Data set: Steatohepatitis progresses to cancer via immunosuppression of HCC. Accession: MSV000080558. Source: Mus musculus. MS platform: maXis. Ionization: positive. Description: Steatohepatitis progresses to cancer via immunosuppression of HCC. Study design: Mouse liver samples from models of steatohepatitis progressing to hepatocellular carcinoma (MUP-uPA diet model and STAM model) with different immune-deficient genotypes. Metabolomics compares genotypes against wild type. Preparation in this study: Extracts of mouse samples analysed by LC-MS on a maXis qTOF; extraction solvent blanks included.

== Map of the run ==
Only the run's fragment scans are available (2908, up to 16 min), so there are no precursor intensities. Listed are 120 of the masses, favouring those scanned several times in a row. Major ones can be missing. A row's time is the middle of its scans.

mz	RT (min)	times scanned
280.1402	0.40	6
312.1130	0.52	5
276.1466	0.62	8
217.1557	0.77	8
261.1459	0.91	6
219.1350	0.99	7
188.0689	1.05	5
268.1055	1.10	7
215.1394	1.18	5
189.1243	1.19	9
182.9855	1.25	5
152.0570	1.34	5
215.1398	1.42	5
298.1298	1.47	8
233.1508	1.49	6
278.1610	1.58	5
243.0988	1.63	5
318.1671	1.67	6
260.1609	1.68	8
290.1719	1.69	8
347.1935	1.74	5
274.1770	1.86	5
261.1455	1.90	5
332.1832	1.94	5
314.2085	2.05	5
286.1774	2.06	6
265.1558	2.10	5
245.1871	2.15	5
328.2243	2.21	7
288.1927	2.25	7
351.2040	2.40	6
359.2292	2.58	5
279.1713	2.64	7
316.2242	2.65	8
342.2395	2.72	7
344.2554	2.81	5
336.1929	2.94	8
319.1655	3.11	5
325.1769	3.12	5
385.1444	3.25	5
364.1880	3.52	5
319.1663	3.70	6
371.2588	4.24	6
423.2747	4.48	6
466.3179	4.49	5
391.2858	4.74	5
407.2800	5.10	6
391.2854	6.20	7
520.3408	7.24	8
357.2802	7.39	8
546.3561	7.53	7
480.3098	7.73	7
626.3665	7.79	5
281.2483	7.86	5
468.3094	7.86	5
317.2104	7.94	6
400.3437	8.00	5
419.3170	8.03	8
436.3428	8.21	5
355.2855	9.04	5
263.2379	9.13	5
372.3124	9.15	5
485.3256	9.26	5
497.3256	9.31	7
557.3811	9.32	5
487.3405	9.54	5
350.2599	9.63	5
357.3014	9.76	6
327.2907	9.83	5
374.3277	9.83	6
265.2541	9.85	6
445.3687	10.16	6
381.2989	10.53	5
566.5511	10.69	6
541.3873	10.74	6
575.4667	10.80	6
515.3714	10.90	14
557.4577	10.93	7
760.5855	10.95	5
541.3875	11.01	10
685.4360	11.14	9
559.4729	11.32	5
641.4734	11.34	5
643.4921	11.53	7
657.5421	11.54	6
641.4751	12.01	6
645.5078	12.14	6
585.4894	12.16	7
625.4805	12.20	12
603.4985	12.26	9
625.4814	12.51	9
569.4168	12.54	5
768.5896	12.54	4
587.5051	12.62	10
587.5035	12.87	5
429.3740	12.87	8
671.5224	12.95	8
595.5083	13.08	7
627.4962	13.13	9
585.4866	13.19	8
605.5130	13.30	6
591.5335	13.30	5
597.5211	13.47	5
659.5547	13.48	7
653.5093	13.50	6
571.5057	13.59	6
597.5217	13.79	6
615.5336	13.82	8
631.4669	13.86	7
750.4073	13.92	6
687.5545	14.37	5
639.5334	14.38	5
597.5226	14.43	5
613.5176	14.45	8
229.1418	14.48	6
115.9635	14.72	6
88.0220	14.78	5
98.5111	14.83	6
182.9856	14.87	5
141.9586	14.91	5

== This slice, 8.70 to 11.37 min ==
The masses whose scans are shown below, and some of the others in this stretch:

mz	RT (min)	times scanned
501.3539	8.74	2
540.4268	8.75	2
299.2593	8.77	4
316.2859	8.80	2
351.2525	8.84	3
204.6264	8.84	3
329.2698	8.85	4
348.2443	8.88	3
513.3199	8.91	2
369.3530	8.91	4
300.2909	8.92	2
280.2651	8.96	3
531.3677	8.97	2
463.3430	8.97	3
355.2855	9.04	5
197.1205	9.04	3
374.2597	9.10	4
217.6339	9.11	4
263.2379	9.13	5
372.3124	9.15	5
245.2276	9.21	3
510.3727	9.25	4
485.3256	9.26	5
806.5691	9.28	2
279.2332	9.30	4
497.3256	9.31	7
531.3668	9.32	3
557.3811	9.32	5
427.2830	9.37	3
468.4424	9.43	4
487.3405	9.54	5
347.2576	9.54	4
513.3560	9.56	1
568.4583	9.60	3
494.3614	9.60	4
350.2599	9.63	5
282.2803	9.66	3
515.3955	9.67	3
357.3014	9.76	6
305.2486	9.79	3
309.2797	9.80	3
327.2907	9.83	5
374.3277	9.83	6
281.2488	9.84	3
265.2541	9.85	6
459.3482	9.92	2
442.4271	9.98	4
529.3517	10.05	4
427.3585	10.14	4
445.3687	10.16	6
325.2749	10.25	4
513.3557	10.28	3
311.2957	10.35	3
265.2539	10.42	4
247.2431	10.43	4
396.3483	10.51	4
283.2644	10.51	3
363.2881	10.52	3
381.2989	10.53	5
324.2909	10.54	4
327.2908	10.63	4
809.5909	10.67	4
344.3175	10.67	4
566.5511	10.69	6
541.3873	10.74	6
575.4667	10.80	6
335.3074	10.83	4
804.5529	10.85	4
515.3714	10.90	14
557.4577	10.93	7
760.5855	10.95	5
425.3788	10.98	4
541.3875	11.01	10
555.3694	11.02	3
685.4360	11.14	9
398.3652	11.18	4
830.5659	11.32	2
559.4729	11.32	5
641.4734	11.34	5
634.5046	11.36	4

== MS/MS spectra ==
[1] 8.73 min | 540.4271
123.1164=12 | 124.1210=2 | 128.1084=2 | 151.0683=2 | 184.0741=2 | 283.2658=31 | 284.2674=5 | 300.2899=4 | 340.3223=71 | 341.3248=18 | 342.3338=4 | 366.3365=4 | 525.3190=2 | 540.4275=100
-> Likely formula C31H57NO6 ([M+H]+, ion C31H58NO6+). Class: Fatty Acyls.
Ranked candidates for C31H57NO6 [M+H]+:
  0.23 CCCCCCCCCCCCCCCC(=O)OCCN1C(C)(C)CC(OC(=O)CCC(=O)O)CC1(C)C (in silico)
  0.77 something else
Peaks:
  540.4275 precursor
  366.3365 C23H44NO2+ (loss of C8H14O4)
  340.3223 C21H42NO2+
  300.2899 C18H38NO2+
  123.1164 C9H15+

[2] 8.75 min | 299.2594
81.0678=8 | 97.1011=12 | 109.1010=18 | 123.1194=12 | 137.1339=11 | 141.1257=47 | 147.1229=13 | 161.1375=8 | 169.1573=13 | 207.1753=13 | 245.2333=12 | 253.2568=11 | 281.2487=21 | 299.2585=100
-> The ion is C18H35O3+.

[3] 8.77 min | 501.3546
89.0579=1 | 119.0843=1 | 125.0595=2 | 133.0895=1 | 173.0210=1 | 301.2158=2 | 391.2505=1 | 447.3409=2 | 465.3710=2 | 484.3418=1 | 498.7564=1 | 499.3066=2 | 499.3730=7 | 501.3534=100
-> Best ion formula, uncertain: C29H50NaO5+. Another ion of the same compound would help confirm this.

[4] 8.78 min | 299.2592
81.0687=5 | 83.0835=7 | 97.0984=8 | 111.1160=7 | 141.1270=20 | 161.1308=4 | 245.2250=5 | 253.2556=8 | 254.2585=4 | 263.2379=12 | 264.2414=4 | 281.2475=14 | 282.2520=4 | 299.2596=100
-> Likely formula C18H34O3 ([M+H]+, ion C18H35O3+).
Ranked candidates for C18H34O3 [M+H]+:
  0.26 10-Oxooctadecanoic acid, CCCCCCCCC(=O)CCCCCCCCC(=O)O
  0.05 FA 18:1+1O, CCCCCCCCC1OC1CCCCCCCC(=O)O
  0.69 something else
Peaks:
  299.2596 precursor
  281.2475 C18H33O2+ (loss of H2O)
  263.2379 C18H31O+ (loss of 2 H2O)
  245.2250 C18H29+ (loss of 3 H2O)
  141.1270 C9H17O+ (loss of C9H18O2)
  111.1160 C8H15+ (loss of C10H20O3)
  81.0687 C6H9+

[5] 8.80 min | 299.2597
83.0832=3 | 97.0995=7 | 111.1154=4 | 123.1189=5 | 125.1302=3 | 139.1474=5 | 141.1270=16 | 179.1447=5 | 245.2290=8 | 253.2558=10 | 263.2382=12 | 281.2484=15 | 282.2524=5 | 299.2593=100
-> The ion is C18H35O3+. This scan alone may not settle the call.

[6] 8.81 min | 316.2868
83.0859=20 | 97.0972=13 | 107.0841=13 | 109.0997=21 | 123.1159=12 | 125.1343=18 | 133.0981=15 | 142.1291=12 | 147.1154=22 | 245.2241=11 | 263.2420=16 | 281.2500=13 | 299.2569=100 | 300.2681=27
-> Appears at about the same time as scan 4, and the two masses fit one molecule, C18H34O3, as [M+H]+ there and [M+NH4]+ here. That would make the ion C18H38NO3+.

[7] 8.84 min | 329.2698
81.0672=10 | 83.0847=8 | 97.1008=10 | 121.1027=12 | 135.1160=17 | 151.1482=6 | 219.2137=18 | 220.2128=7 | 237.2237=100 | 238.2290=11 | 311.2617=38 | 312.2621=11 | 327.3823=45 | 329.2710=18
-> The ion is C19H37O4+. This scan alone may not settle the call.

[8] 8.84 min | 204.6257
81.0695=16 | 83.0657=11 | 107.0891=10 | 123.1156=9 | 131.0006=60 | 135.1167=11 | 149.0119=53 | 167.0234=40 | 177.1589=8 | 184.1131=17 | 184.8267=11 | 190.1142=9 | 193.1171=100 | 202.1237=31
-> Not annotated.

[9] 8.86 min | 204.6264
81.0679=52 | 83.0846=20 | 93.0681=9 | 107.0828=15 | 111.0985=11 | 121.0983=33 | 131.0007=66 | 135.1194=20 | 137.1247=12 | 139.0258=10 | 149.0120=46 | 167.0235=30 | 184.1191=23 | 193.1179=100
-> Unknown.

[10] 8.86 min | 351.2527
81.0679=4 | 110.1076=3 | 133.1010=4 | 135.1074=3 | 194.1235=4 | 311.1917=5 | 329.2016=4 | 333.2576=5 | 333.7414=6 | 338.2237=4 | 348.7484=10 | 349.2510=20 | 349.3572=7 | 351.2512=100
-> The ion is C19H36NaO4+. Another ion of the same compound would help confirm this.

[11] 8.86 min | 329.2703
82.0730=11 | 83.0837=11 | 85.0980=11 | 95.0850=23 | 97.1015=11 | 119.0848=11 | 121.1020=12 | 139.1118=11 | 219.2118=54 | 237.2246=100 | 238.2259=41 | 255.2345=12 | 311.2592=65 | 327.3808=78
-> Likely formula C19H36O4 ([M+H]+, ion C19H37O4+). Some main peaks are unassigned, so the spectrum may be mixed.

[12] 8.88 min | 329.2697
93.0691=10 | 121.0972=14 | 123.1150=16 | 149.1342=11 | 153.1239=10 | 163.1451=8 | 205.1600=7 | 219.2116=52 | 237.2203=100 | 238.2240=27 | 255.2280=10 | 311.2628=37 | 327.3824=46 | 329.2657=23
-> Likely formula C19H36O4 ([M+H]+, ion C19H37O4+).
Peaks:
  329.2657 precursor
  237.2203 C16H29O+ (loss of C3H8O3)
  219.2116 C16H27+
  93.0691 C7H9+

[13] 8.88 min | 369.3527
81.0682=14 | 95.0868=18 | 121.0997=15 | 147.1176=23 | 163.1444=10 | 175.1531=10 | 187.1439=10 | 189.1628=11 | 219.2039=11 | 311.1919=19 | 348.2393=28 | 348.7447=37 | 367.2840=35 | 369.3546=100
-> Best ion formula, uncertain: C27H45+.

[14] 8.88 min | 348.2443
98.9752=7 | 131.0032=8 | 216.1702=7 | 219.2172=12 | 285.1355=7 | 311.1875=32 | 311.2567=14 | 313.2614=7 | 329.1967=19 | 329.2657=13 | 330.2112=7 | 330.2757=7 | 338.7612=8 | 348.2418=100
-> Unassigned.

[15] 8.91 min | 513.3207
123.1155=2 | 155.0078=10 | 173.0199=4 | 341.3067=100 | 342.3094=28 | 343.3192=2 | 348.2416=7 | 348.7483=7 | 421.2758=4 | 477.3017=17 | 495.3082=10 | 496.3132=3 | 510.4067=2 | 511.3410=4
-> Likely the lipid LPG 18:0 (C24H49O9P, [M+H]+).
Peaks:
  495.3082 C24H48O8P+ (loss of H2O)
  341.3067 C21H41O3+ (loss of C3H9O6P)
  173.0199 C3H10O6P+

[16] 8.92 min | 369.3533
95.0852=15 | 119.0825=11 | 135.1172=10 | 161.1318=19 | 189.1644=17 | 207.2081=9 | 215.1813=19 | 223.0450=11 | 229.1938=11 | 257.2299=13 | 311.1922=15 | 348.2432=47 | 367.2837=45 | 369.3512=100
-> The ion is C27H45+. This scan alone may not settle the call.

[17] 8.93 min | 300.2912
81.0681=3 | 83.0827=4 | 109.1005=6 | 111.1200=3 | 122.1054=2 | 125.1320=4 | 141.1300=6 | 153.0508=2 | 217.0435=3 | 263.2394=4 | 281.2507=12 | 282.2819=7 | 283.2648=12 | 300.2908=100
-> The ion is C18H38NO2+.

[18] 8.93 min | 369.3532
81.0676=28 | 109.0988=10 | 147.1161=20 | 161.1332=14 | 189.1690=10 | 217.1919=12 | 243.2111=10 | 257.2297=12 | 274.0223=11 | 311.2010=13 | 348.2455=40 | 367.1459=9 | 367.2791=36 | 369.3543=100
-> The ion is C27H45+. This scan alone may not settle the call. Some main peaks are unassigned, so the spectrum may be mixed.

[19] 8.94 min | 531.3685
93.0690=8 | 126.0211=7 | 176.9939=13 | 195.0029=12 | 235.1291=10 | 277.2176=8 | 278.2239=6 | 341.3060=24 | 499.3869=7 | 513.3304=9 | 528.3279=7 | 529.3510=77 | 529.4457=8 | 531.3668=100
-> Best ion formula, uncertain: C30H52NaO6+. This scan alone may not settle the call.

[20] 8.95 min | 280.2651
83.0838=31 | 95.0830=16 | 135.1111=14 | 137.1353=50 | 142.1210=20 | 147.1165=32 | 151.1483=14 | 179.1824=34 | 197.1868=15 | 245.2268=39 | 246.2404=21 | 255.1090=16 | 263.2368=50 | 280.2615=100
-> Best ion formula, uncertain: C18H34NO+.

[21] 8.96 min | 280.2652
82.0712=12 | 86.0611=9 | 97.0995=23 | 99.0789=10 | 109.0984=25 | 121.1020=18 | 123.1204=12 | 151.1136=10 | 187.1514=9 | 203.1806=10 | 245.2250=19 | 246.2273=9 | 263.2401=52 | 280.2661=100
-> By mass alone: 121.1020 C9H13+, 86.0611 C4H8NO+.

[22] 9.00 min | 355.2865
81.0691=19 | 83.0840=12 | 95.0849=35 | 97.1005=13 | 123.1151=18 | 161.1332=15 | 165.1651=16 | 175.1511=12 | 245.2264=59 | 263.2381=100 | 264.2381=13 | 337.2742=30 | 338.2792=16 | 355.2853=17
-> Tentative: MG 18:2 (C21H38O4, [M+H]+). Compound class: monoacylglycerol.
Peaks:
  355.2853 precursor
  337.2742 C21H37O3+ (loss of H2O)
  263.2381 C18H31O+ (loss of C3H8O3)
  245.2264 C18H29+
  161.1332 C12H17+
  97.1005 C7H13+
  95.0849 C7H11+
  81.0691 C6H9+

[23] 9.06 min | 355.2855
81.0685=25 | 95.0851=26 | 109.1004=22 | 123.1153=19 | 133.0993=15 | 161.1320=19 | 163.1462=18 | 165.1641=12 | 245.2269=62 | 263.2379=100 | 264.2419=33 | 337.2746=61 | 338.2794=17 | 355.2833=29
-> MG 18:2, C21H38O4, [M+H]+ (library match). Belongs to monoacylglycerol.
Peaks:
  355.2833 precursor
  337.2746 C21H37O3+ (loss of H2O)
  263.2379 C18H31O+ (loss of C3H8O3)
  245.2269 C18H29+
  165.1641 C12H21+ (loss of C9H18O4)
  161.1320 C12H17+
  109.1004 C8H13+
  95.0851 C7H11+

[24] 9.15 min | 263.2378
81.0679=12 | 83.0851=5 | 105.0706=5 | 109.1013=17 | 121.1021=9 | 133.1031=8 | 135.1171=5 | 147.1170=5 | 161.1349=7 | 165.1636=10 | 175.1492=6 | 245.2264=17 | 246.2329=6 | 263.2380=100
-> The ion is C18H31O+. Class: Fatty Acyls. May be an in-source fragment.
Peaks:
  263.2380 precursor
  246.2329 C18H30+•
  245.2264 C18H29+ (loss of H2O)
  175.1492 C13H19+ (loss of C5H12O)
  165.1636 C12H21+ (loss of C6H10O)
  147.1170 C11H15+ (loss of C7H16O)
  135.1171 C10H15+ (loss of C8H16O)
  121.1021 C9H13+ (loss of C9H18O)
  109.1013 C8H13+ (loss of C10H18O)
  105.0706 C8H9+ (loss of C10H22O)
  83.0851 C6H11+ (loss of C12H20O)

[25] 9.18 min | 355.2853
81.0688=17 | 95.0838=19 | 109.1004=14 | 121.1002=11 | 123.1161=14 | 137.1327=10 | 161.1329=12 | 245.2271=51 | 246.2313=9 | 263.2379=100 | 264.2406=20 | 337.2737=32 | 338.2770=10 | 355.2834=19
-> C21H38O4, seen as [M+H]+: MG 18:2. Compound class: monoacylglycerol.
Peaks:
  355.2834 precursor
  337.2737 C21H37O3+ (loss of H2O)
  263.2379 C18H31O+ (loss of C3H8O3)
  245.2271 C18H29+
  161.1329 C12H17+
  137.1327 C10H17+
  123.1161 C9H15+
  121.1002 C9H13+
  109.1004 C8H13+
  81.0688 C6H9+

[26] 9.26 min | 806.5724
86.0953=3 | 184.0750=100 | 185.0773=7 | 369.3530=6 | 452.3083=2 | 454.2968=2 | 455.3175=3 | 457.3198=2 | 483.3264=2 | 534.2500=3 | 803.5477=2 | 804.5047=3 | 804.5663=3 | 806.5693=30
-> PC 38:6, C46H80NO8P, [M+H]+; phosphatidylcholine by its class-specific fragments.
Peaks:
  369.3530 C27H45+
  184.0750 C12H10NO+

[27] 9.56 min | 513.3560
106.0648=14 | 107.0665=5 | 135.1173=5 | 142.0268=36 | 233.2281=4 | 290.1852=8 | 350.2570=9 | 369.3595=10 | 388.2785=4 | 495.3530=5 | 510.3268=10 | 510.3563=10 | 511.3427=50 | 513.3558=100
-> By mass alone: 135.1173 C10H15+, 106.0648 C7H8N+.

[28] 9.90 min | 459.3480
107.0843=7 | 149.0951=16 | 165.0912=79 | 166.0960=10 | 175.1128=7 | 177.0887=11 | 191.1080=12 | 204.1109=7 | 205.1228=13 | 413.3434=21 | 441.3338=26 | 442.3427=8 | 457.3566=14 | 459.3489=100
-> The ion is C29H47O4+. Class: Prenol lipids.
Peaks:
  459.3489 precursor
  442.3427 C29H46O3+•
  441.3338 C29H45O3+ (loss of H2O)
  413.3434 C28H45O2+ (loss of CH2O2)
  205.1228 C13H17O2+
  191.1080 C12H15O2+
  175.1128 C12H15O+
  165.0912 C10H13O2+
  149.0951 C10H13O+
  107.0843 C8H11+

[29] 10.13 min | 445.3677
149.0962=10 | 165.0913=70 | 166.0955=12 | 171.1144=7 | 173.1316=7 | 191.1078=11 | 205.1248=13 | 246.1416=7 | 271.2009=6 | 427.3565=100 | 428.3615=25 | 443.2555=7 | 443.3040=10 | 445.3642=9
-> The ion is C29H49O3+. Class: Prenol lipids.
Ranked candidates for C29H48O3 [M+H]+:
  0.09 Cc1c(C)c2c(c(C)c1O)CCC(C)(CCCC(C)CCCC(C)CCCC(C)C=O)O2 (in silico)
  0.03 CC(C)=CCCC(C)CCCC(C)CCCC(C)(O)CCC1=C(C)C(=O)C(C)=C(C)C1=O
  0.88 something else
Peaks:
  445.3642 precursor
  427.3565 C29H47O2+ (loss of H2O)
  191.1078 C12H15O2+
  173.1316 C13H17+
  165.0913 C10H13O2+
  149.0962 C10H13O+

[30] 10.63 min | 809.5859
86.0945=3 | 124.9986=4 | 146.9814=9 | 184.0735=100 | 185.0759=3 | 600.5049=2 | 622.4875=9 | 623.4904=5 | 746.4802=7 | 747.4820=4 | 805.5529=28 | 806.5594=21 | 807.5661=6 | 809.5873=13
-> Tentatively the lipid PC 38:5 (C46H82NO8P, [M+H]+). The selected precursor is its M+1 isotope peak.

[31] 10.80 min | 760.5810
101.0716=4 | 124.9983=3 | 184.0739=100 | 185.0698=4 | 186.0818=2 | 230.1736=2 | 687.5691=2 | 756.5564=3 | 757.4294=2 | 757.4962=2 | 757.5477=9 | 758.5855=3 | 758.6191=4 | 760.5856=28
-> Likely formula C42H82NO8P ([M+H]+, ion C42H83NO8P+). Class: Glycerophospholipids.
Peaks:
  760.5856 precursor
  184.0739 C5H15NO4P+

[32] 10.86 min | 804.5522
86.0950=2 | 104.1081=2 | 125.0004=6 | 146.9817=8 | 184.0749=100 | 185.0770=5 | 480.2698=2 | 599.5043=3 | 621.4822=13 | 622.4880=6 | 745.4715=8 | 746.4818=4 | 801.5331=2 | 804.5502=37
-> The ion is C44H80NNaO8P+. Class: Glycerophospholipids.
Peaks:
  804.5502 precursor
  184.0749 C12H10NO+
  146.9817 C2H5NaO4P+

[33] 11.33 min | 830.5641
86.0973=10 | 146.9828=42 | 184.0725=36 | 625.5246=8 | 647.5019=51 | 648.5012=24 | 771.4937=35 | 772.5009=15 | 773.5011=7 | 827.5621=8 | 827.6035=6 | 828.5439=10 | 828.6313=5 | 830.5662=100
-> [M+Na]+ of PC 38:5, C46H82NO8P.
Peaks:
  830.5662 precursor
  772.5009 C43H74NaO8P+•
  771.4937 C43H73NaO8P+ (loss of C3H9N)
  146.9828 C2H5NaO4P+
  86.0973 C5H12N+

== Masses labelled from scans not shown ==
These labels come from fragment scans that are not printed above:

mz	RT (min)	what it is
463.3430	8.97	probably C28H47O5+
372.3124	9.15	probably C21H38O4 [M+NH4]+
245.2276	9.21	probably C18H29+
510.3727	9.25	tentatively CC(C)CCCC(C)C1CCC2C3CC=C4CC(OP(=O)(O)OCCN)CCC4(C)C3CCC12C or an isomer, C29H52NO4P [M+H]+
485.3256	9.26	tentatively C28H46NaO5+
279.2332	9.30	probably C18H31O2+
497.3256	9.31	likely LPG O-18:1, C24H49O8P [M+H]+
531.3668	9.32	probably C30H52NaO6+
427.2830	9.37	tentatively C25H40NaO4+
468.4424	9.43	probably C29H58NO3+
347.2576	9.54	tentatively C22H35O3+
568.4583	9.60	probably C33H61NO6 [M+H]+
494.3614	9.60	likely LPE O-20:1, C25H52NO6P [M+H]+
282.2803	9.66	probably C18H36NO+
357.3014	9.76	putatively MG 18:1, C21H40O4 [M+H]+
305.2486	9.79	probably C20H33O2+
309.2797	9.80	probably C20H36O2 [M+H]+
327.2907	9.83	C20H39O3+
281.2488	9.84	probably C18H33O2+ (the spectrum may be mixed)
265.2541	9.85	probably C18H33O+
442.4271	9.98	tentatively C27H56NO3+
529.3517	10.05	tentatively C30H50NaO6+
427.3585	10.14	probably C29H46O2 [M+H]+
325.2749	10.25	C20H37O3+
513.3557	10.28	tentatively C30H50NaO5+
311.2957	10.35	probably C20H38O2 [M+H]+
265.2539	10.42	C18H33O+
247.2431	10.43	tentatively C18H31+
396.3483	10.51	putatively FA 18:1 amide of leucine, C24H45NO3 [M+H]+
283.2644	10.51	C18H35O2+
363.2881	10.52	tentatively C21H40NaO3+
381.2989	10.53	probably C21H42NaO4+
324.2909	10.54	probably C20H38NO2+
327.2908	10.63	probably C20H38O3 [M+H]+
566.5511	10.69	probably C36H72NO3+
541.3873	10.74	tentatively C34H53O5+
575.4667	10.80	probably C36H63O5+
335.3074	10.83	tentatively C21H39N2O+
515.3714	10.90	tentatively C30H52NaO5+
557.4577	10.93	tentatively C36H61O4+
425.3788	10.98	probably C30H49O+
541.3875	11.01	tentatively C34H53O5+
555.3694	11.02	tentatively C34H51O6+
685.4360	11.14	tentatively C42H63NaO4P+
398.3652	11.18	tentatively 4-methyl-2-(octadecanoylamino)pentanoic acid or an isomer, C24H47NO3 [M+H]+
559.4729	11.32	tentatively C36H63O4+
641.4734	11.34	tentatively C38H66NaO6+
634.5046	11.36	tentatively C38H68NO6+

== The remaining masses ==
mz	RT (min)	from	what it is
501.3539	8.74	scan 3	tentatively C29H50NaO5+
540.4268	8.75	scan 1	probably C31H57NO6 [M+H]+
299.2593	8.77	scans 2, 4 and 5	probably C18H34O3 [M+H]+
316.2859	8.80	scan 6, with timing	probably [M+NH4]+ of the molecule that gives 299.2593 (C18H34O3)
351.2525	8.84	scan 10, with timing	probably [M+Na]+ of the molecule that gives 329.2698 (C19H36O4)
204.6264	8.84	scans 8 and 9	no label
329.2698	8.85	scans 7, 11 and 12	probably C19H36O4 [M+H]+ (the spectrum may be mixed)
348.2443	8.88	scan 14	no label
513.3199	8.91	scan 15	likely LPG 18:0, C24H49O9P [M+H]+
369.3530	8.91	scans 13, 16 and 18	tentatively C27H45+
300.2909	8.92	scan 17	probably C18H38NO2+
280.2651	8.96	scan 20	tentatively C18H34NO+
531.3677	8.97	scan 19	tentatively C30H52NaO6+
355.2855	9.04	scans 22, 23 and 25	putatively MG 18:2, C21H38O4 [M+H]+
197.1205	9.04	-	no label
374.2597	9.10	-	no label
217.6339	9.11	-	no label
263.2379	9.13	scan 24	C18H31O+
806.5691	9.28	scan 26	PC 38:6, C46H80NO8P [M+H]+
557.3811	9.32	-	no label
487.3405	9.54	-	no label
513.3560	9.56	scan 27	no label
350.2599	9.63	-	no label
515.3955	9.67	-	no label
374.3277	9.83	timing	probably [M+NH4]+ of the molecule that gives 357.3014 (putatively MG 18:1)
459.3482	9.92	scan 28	C29H47O4+
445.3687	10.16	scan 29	C29H49O3+
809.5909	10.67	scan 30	perhaps an isotope peak of C46H83NO8P+
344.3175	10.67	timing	probably [M+NH4]+ of the molecule that gives 327.2908 (C20H38O3)
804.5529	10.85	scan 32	C44H80NNaO8P+
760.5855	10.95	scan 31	probably C42H82NO8P [M+H]+
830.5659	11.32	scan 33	PC 38:5, C46H82NO8P [M+Na]+

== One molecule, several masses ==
- At 8.77 min, 2 masses probably come from one molecule, C18H34O3: 299.2593 [M+H]+ and 316.2859 [M+NH4]+.
- At 8.85 min, 2 masses probably come from one molecule, C19H36O4: 329.2698 [M+H]+ and 351.2525 [M+Na]+.
- At 9.76 min, 2 masses probably come from one molecule, putatively MG 18:1 (C21H40O4): 357.3014 [M+H]+ and 374.3277 [M+NH4]+.
- At 10.63 min, 2 masses probably come from one molecule, C20H38O3: 327.2908 [M+H]+ and 344.3175 [M+NH4]+.